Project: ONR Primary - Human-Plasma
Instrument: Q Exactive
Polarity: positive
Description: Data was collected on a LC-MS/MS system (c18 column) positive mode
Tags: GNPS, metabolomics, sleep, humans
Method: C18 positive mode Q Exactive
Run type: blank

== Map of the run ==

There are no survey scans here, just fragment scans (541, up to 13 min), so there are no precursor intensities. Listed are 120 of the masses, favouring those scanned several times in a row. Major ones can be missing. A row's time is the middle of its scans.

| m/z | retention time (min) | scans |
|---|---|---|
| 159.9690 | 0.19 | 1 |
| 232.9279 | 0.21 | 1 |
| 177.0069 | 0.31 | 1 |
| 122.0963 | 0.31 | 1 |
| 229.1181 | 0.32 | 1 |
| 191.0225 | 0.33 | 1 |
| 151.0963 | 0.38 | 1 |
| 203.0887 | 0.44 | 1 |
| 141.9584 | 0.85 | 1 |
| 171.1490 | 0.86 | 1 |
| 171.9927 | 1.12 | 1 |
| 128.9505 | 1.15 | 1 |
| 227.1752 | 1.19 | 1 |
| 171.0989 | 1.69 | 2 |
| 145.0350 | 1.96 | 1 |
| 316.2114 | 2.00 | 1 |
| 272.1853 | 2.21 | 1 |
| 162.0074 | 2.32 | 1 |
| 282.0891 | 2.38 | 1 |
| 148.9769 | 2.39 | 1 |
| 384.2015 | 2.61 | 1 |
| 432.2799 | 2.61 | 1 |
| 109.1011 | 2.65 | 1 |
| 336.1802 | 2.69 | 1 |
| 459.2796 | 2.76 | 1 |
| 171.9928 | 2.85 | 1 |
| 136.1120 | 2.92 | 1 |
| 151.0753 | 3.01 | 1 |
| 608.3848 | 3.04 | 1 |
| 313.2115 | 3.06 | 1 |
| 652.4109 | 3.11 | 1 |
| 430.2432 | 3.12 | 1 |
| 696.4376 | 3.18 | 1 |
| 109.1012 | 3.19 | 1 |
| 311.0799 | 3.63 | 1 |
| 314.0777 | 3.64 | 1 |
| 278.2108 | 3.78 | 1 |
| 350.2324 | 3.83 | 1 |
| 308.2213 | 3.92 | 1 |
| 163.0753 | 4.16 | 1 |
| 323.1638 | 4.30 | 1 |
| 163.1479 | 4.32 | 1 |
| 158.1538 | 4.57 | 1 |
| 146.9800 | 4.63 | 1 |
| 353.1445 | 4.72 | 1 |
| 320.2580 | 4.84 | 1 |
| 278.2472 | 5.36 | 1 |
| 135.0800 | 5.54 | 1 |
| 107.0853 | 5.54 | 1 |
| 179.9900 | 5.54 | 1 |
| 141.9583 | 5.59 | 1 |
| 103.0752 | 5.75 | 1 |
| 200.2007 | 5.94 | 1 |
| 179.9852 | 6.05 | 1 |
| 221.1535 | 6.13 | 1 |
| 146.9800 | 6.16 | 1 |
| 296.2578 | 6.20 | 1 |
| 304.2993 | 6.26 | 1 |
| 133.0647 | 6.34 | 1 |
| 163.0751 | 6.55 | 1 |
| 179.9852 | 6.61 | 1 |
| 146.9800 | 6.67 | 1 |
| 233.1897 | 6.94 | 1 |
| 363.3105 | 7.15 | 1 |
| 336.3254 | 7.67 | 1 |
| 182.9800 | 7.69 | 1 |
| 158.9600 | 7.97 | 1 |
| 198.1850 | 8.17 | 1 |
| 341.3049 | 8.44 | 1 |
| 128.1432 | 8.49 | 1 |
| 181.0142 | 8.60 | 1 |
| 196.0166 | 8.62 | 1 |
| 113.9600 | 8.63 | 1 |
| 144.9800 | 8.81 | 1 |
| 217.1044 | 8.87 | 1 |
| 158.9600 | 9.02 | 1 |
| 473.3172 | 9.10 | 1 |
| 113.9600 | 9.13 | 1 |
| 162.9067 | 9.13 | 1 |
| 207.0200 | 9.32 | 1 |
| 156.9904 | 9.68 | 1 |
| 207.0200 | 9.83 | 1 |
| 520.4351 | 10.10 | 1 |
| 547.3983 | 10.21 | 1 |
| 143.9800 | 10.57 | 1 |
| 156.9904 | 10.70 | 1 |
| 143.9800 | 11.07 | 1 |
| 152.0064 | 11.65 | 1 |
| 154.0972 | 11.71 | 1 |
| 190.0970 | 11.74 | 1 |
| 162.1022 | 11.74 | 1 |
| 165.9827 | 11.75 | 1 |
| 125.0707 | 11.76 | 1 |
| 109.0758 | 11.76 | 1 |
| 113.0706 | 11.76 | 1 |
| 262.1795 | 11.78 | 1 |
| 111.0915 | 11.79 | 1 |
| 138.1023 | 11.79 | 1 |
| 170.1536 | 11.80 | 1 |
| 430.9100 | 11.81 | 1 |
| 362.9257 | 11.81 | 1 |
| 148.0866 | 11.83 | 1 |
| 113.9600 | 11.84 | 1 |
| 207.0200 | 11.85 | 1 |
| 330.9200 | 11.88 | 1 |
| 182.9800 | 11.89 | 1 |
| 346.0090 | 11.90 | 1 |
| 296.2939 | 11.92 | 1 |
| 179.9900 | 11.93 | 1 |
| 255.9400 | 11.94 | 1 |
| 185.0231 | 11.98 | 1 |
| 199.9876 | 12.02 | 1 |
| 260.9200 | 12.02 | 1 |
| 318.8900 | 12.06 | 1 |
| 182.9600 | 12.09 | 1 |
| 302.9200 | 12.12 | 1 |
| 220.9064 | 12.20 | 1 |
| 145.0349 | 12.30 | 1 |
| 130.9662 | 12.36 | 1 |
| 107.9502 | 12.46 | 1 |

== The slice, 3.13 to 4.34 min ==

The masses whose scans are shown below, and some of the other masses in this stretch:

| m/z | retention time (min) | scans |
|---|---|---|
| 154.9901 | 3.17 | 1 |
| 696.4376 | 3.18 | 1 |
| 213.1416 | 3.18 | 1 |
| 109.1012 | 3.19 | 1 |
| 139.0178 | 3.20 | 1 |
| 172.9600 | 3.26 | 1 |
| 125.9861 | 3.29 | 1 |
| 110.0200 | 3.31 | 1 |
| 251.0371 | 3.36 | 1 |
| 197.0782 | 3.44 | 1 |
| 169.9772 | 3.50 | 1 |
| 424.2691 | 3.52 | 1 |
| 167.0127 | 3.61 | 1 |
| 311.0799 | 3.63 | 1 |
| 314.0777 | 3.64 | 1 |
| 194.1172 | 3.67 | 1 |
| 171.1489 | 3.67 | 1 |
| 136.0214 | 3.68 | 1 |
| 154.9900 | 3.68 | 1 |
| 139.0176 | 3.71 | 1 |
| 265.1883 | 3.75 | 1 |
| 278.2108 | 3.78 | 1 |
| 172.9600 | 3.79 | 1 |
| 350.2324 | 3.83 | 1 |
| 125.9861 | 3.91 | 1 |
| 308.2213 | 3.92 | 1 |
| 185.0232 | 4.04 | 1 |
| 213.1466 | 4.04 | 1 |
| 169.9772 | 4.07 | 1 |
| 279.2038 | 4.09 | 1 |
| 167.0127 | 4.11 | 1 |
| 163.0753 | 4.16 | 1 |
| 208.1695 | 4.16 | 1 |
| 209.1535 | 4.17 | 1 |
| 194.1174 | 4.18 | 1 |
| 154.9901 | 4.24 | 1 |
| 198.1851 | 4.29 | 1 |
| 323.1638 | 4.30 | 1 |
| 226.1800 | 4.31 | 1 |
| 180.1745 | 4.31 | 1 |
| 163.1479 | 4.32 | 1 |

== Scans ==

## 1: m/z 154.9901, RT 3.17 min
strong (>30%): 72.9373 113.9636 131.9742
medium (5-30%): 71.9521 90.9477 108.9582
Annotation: Reads as inorganic or metal-containing ion.

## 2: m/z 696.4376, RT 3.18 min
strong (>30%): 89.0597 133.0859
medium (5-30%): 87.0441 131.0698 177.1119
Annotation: [M+NH4]+ of C30H62O16, probably HO-PEG15-OH, OCCOCCOCCOCCOCCOCCOCCOCCOCCOCCOCCOCCOCCOCCOCCO.
Fragment ions: m/z 87.0441 C4H7O2+; m/z 89.0597 C4H9O2+ (*CCOCCO); m/z 131.0698 C6H11O3+; m/z 133.0859 C6H13O3+ (*CCOCCOCCO); m/z 177.1119 C8H17O4+ (*CCOCCOCCOCCO)
Chance of each structure for C30H62O16 [M+NH4]+: HO-PEG15-OH, OCCOCCOCCOCCOCCOCCOCCOCCOCCOCCOCCOCCOCCOCCOCCO: 89%; something else: 11%

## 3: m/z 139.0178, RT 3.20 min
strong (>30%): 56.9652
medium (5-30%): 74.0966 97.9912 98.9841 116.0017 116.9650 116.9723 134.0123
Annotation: Reads as inorganic or metal-containing ion.

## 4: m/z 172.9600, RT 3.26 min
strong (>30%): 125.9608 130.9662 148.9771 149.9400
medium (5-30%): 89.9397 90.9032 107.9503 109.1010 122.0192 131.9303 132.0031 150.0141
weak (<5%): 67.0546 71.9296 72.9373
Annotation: Reads as inorganic or metal-containing ion.

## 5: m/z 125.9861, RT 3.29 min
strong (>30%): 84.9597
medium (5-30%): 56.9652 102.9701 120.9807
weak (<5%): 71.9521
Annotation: Reads as calcium adduct ion (CaC3H4NO2+).

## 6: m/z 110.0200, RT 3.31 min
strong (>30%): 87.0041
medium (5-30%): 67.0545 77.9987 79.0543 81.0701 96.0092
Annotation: Reads as inorganic or metal-containing ion. This scan alone may not settle the call.

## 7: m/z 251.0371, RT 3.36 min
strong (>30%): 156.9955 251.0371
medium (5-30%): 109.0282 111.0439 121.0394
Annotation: [M+H]+ of C12H10O4S, probably Bisphenol S, O=S(=O)(c1ccc(O)cc1)c1ccc(O)cc1. Class: Benzene and substituted derivatives.
Fragment ions: m/z 109.0282 C6H5O2+; m/z 111.0439 C6H7O2+; m/z 156.9955 C6H5O3S+ (*S(=O)(=O)c1ccc(O)cc1); m/z 251.0371 C12H11O4S+ precursor
Chance of each structure for C12H10O4S [M+H]+: Bisphenol S, O=S(=O)(c1ccc(O)cc1)c1ccc(O)cc1: 78%; something else: 22%

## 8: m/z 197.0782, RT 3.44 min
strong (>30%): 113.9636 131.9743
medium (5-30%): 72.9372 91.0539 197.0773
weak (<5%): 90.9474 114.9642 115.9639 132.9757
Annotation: Reads as inorganic or metal-containing ion.

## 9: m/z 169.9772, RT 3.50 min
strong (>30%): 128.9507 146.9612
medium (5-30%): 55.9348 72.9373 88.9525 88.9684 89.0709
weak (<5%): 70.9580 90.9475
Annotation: Reads as inorganic or metal-containing ion.

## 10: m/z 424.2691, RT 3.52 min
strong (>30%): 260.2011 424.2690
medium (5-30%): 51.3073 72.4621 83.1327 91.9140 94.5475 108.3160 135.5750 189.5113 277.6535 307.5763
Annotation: Tentative composition C23H38NO6+. This scan alone may not settle the call.
Fragment ions: m/z 260.2011 C17H26NO+; m/z 424.2690 C23H38NO6+ precursor

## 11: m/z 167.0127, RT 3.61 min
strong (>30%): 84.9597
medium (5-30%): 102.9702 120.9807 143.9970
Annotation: Reads as inorganic or metal-containing ion.

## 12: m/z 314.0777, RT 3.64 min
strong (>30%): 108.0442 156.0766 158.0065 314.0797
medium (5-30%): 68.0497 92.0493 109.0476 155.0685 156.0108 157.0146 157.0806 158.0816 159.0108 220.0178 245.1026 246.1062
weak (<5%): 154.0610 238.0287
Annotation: Unknown.

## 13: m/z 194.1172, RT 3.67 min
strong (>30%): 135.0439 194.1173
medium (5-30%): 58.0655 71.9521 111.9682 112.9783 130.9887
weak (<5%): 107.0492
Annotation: Ion C11H16NO2+, likely [M]+ of C11H16NO2; structure open.
Fragment ions: m/z 58.0655 C3H8N+; m/z 107.0492 C7H7O+; m/z 135.0439 C8H7O2+; m/z 194.1173 C11H16NO2+ precursor
Chance of each structure for C11H16NO2 [M]+: (4-carboxyphenyl)methyl-trimethylazanium, C[N+](C)(C)Cc1ccc(C(=O)O)cc1: 48%; (3-carboxyphenyl)methyl-trimethylazanium, C[N+](C)(C)Cc1cccc(C(=O)O)c1: 3%; something else: 49%

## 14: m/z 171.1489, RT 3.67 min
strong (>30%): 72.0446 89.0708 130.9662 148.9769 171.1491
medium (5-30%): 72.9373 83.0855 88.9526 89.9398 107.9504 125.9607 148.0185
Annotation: Tentative composition C9H19N2O+. Much of the strong signal is not assigned to this ion.

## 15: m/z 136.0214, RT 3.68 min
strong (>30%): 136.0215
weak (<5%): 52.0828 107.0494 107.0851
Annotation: Tentative composition C7H6NS+.

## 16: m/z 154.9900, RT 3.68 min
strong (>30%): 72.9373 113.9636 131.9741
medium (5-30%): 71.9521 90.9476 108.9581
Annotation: Reads as inorganic or metal-containing ion.

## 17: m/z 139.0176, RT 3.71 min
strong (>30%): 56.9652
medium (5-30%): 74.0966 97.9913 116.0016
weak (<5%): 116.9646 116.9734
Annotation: Reads as inorganic or metal-containing ion.

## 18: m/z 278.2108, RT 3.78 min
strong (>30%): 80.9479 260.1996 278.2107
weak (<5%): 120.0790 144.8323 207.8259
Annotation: Tentative composition C17H28NO2+.

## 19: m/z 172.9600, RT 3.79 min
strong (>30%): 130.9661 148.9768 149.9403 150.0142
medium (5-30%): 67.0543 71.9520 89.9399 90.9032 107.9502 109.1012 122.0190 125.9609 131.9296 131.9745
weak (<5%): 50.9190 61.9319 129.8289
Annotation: Reads as inorganic or metal-containing ion.

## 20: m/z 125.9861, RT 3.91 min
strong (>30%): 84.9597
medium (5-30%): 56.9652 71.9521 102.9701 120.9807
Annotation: Reads as calcium adduct ion (CaC3H4NO2+).

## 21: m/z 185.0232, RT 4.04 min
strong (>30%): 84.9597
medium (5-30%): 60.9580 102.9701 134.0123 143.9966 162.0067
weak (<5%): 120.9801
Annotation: Reads as calcium adduct ion (CaC5H9N2O3+).

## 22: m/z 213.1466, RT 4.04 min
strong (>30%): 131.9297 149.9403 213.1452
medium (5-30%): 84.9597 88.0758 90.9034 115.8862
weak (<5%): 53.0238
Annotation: Reads as inorganic or metal-containing ion.

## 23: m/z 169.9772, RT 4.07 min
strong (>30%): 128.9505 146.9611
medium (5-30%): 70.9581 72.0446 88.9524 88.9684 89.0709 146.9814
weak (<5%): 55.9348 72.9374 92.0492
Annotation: Reads as inorganic or metal-containing ion.

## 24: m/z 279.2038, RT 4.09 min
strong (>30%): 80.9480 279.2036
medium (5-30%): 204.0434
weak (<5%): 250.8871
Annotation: Tentative composition C14H28N2NaO2+. This ion alone may not settle the call.

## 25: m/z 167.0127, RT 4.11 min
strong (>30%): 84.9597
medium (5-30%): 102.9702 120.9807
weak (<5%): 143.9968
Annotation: Reads as inorganic or metal-containing ion.

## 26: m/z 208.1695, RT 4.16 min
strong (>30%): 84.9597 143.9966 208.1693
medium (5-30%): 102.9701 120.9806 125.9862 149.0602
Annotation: Tentative composition C13H22NO+. This scan alone may not settle the call. Much of the strong signal is not assigned to this ion.

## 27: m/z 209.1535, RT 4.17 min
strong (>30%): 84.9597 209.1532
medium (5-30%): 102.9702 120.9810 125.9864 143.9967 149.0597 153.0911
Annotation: Ion formula C13H21O2+; adduct and structure open. This scan alone may not settle the call.

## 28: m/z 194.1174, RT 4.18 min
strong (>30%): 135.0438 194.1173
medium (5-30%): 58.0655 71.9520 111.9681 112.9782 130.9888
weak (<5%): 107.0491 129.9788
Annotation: Ion C11H16NO2+, likely [M]+ of C11H16NO2; structure open.
Fragment ions: m/z 58.0655 C3H8N+; m/z 107.0491 C7H7O+; m/z 135.0438 C8H7O2+; m/z 194.1173 C11H16NO2+ precursor
Chance of each structure for C11H16NO2 [M]+: (4-carboxyphenyl)methyl-trimethylazanium, C[N+](C)(C)Cc1ccc(C(=O)O)cc1: 48%; (3-carboxyphenyl)methyl-trimethylazanium, C[N+](C)(C)Cc1cccc(C(=O)O)c1: 3%; something else: 49%

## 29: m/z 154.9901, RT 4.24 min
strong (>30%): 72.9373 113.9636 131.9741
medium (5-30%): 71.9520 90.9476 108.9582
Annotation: Reads as inorganic or metal-containing ion.

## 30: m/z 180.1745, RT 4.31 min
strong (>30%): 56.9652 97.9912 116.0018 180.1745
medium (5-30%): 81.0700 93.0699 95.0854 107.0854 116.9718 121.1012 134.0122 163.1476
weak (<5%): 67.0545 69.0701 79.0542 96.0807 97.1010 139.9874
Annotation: Ion formula C12H22N+; adduct and structure open. This ion alone may not settle the call. Much of the strong signal is not assigned to this ion.

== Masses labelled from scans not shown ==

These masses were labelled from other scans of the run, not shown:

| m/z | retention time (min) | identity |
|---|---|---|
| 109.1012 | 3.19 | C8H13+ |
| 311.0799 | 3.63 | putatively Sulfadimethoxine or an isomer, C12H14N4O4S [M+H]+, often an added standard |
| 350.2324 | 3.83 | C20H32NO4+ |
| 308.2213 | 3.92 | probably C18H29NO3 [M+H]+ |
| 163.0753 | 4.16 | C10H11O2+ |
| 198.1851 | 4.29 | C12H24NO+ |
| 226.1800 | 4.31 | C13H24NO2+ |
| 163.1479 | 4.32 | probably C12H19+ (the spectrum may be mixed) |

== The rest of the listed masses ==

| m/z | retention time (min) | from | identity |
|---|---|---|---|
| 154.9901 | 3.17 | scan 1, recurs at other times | probably an inorganic or metal-containing ion (perhaps background, or a peak's tail) |
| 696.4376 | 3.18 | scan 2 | likely HO-PEG15-OH, C30H62O16 [M+NH4]+, usually a lab contaminant |
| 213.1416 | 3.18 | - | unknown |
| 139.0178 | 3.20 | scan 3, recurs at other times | probably an inorganic or metal-containing ion (perhaps background, or a peak's tail) |
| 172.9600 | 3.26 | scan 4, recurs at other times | probably an inorganic or metal-containing ion (perhaps background, or a peak's tail) |
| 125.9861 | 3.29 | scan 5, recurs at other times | probably a calcium adduct ion (perhaps background, or a peak's tail) |
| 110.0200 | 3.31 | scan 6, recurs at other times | probably an inorganic or metal-containing ion (perhaps background, or a peak's tail) |
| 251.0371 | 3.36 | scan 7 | likely Bisphenol S, C12H10O4S [M+H]+, usually a lab contaminant |
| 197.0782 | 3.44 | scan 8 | probably an inorganic or metal-containing ion |
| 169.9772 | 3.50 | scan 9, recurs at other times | probably an inorganic or metal-containing ion (perhaps background, or a peak's tail) |
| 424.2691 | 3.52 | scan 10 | tentatively C23H38NO6+ |
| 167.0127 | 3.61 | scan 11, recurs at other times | probably an inorganic or metal-containing ion (perhaps background, or a peak's tail) |
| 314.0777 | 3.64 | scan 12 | unknown |
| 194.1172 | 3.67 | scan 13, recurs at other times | probably C11H16NO2 [M]+ (perhaps background, or a peak's tail) |
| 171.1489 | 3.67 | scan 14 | tentatively C9H19N2O+ (the spectrum may be mixed) |
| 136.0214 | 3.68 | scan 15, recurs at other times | tentatively C7H6NS+ (perhaps background, or a peak's tail) |
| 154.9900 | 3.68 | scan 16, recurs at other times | probably an inorganic or metal-containing ion (perhaps background, or a peak's tail) |
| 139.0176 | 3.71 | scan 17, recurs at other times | probably an inorganic or metal-containing ion (perhaps background, or a peak's tail) |
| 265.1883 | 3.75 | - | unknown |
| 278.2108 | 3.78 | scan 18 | tentatively C17H28NO2+ |
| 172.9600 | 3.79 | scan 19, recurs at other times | probably an inorganic or metal-containing ion (perhaps background, or a peak's tail) |
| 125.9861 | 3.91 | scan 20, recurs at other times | probably a calcium adduct ion (perhaps background, or a peak's tail) |
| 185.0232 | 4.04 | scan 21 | probably a calcium adduct ion |
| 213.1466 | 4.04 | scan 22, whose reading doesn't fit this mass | unknown |
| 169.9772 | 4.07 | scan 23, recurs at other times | probably an inorganic or metal-containing ion (perhaps background, or a peak's tail) |
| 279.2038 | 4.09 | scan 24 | tentatively C14H28N2NaO2+ |
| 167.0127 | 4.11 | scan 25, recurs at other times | probably an inorganic or metal-containing ion (perhaps background, or a peak's tail) |
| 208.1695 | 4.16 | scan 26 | tentatively C13H22NO+ (the spectrum may be mixed) |
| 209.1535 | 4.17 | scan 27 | probably C13H21O2+ |
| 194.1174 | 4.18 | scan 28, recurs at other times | probably C11H16NO2 [M]+ (perhaps background, or a peak's tail) |
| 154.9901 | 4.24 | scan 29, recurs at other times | probably an inorganic or metal-containing ion (perhaps background, or a peak's tail) |
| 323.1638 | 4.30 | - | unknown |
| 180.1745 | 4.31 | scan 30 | probably C12H22N+ (the spectrum may be mixed) |